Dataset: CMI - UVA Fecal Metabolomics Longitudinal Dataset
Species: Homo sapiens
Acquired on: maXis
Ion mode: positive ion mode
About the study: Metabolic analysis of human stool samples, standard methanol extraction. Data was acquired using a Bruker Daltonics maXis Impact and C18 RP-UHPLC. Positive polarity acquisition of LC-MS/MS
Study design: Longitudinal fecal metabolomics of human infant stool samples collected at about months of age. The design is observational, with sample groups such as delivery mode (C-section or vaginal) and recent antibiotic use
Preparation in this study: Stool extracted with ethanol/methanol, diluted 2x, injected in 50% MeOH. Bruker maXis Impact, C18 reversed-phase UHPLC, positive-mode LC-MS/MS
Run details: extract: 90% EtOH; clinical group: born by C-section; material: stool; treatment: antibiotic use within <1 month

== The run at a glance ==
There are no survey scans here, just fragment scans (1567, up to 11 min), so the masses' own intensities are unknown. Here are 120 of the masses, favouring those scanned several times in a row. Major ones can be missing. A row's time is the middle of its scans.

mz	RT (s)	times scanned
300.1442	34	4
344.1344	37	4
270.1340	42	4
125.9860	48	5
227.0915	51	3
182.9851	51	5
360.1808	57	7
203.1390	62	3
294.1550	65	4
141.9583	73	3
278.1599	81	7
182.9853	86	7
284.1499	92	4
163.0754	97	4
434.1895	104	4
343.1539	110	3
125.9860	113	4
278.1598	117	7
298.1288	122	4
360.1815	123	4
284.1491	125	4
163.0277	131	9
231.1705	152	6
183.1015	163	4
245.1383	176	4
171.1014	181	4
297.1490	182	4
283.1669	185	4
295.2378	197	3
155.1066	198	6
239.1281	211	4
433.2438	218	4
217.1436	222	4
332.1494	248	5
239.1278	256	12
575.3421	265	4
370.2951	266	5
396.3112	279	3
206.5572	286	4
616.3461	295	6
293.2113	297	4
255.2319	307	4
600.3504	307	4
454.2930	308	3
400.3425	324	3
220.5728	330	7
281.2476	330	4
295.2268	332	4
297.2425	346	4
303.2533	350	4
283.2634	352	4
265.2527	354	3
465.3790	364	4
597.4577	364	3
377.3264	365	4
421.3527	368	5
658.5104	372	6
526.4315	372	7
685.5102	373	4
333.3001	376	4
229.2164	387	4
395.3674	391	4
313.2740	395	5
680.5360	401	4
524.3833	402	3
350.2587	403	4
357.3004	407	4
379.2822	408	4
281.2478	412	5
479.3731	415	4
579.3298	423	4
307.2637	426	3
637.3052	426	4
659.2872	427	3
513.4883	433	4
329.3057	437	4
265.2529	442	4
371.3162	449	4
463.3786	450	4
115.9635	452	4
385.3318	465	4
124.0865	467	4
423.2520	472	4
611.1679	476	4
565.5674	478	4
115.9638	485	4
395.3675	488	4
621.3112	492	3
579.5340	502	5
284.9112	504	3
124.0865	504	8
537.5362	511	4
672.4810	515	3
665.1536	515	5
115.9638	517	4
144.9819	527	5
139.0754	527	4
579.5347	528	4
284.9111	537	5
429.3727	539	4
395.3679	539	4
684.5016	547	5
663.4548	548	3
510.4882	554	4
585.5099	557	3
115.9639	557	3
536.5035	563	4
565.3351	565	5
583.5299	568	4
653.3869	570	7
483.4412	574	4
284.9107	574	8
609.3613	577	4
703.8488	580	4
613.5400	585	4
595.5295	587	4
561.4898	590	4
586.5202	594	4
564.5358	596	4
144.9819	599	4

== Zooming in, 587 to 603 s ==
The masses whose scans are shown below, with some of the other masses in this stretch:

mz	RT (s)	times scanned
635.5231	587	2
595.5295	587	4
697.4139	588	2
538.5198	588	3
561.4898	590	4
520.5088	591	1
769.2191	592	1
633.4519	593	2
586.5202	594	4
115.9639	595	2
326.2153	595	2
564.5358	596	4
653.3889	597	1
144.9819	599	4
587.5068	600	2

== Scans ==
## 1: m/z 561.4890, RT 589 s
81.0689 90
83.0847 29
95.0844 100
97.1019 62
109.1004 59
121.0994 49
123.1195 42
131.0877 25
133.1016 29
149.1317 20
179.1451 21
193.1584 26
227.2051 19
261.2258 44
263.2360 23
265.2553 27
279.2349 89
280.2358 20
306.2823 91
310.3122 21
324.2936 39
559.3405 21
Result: Ion formula probably C36H65O4+.

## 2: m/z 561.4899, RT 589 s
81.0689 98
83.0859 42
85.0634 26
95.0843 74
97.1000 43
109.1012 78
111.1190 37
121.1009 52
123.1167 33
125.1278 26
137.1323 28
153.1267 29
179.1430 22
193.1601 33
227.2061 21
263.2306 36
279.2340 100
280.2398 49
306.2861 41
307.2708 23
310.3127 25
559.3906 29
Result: Composition C36H65O4+; not identified further. A better scan would help confirm this.

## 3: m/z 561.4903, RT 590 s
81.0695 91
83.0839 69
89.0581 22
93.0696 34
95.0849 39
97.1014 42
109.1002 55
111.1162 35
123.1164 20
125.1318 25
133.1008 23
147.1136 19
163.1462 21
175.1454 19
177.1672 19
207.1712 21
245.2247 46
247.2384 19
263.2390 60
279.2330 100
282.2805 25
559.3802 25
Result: Composition C36H65O4+; not identified further. A better scan would help confirm this.

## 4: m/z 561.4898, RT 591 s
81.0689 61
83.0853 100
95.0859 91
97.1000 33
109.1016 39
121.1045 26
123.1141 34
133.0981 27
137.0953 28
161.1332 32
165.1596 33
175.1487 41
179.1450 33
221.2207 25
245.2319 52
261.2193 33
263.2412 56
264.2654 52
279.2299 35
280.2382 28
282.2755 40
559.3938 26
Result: Ion formula probably C36H65O4+. A better scan would help confirm this.

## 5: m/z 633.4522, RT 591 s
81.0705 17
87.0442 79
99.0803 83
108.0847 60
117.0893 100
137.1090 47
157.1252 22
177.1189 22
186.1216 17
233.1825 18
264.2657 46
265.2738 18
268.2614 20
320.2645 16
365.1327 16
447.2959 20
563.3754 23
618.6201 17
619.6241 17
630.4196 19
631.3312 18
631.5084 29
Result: Fragments with one fitting formula: 99.0803 C6H11O+, 87.0442 C4H7O2+. Formula: undetermined. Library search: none.

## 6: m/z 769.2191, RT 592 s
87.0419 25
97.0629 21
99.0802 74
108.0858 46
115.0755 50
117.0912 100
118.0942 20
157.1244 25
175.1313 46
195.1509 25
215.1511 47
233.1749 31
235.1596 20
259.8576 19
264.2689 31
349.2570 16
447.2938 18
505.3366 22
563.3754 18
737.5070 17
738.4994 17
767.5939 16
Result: Fragments with one fitting formula: 117.0912 C6H13O2+, 115.0755 C6H11O2+, 99.0802 C6H11O+. Formula: undetermined. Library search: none.

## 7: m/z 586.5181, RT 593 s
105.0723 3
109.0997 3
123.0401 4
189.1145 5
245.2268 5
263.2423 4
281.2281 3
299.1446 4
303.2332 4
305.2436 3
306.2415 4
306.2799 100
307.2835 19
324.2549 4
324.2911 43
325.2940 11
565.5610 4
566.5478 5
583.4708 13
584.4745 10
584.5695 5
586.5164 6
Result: Ion formula probably C38H68NO3+. A better scan would help confirm this.

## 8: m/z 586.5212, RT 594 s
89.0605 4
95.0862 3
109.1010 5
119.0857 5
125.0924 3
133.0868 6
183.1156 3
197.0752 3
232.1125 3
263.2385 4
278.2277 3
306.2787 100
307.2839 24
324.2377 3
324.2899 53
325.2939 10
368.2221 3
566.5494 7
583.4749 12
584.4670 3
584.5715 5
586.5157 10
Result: Ion formula probably C38H68NO3+. A better scan would help confirm this. Confidence 0.74.
Peak formulas, by exact mass:
  109.1010 = C8H13+
  119.0857 = C9H11+
  306.2787 = C20H36NO+
  324.2899 = C20H38NO2+
  586.5157 = C38H68NO3+ precursor

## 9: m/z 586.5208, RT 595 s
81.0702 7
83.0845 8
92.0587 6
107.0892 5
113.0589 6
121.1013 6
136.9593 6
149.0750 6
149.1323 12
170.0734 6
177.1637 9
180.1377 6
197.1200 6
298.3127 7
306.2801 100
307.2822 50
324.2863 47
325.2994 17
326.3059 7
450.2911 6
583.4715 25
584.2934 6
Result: Ion formula probably C38H68NO3+. A better scan would help confirm this.

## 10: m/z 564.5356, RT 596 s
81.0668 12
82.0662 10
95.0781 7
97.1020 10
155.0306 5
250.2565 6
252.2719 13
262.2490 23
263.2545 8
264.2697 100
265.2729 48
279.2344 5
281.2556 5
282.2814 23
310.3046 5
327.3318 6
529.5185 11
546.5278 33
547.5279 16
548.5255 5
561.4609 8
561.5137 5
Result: Composition C36H70NO3+; not identified further. A better scan would help confirm this.

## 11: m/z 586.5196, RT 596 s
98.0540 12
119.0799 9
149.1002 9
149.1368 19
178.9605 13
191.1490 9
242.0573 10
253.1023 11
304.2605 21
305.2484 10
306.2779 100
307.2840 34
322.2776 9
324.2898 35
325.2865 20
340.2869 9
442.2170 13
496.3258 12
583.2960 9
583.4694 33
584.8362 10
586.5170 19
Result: Ion formula probably C38H68NO3+.

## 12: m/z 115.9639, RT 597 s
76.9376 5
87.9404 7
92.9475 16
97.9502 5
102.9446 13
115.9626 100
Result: Likely inorganic or metal-containing ion. Confidence 0.65.

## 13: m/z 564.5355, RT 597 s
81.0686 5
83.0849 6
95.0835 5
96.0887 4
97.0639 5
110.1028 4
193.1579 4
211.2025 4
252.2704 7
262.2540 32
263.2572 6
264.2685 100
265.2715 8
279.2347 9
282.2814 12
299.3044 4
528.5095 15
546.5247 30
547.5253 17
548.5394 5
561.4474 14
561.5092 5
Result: Likely the lipid Cer 36:2;O2 (C36H69NO3, [M+H]+). Confidence 0.74.
Peak formulas, by exact mass:
  83.0849 = C6H11+
  97.0639 = C6H9O+
  193.1579 = C13H21O+
  264.2685 = C18H34N+
  546.5247 = C36H68NO2+ (H2O lost)

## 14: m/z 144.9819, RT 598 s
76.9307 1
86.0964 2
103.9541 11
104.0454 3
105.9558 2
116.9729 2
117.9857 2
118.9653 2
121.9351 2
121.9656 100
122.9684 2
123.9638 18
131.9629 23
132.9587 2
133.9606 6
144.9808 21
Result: Likely inorganic or metal-containing ion. Confidence 0.80.

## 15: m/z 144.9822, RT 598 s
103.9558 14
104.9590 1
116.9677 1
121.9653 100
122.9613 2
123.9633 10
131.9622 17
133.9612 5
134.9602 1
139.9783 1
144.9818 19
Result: Likely inorganic or metal-containing ion. Confidence 0.80.

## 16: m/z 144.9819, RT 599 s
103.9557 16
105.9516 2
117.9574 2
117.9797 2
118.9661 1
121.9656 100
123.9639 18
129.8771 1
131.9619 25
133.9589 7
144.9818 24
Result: Likely inorganic or metal-containing ion. Confidence 0.80.

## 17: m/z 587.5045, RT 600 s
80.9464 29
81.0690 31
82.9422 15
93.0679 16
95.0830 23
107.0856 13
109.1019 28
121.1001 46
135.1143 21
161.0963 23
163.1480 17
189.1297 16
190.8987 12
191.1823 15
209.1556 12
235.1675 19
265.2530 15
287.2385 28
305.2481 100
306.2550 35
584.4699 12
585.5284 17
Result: Ion formula probably C38H67O4+.

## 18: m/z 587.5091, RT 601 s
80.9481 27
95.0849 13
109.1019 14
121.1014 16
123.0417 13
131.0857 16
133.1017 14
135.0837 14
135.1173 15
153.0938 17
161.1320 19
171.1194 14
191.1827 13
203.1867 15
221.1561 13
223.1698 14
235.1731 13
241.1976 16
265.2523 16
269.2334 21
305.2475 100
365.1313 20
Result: Fragments with one fitting formula: 161.1320 C12H17+, 131.0857 C10H11+, 121.1014 C9H13+, 95.0849 C7H11+. Formula: undetermined. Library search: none.

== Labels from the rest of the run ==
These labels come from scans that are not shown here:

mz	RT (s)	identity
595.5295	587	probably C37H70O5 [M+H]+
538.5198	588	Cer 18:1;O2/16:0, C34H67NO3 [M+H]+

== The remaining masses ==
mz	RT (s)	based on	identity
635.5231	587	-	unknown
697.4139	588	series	likely a PEG-type polymer or detergent, in a series 44.026 Da apart in neutral mass
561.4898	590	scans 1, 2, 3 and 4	tentatively C36H65O4+
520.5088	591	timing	probably [M+H-H2O]+ of the molecule that gives 538.5198 (Cer 18:1;O2/16:0)
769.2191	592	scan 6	unknown
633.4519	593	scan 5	unknown
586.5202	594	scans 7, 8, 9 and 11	tentatively C38H68NO3+
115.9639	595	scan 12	probably an inorganic or metal-containing ion
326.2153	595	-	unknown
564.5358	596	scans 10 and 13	likely Cer 36:2;O2, C36H69NO3 [M+H]+
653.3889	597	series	likely a PEG-type polymer or detergent, in a series 44.026 Da apart in neutral mass
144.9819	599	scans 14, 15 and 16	probably an inorganic or metal-containing ion
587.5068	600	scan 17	tentatively C38H67O4+

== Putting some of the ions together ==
- At 588 s, 2 masses probably come from one molecule, Cer 18:1;O2/16:0 (C34H67NO3): 538.5198 [M+H]+ and 520.5088 [M+H-H2O]+.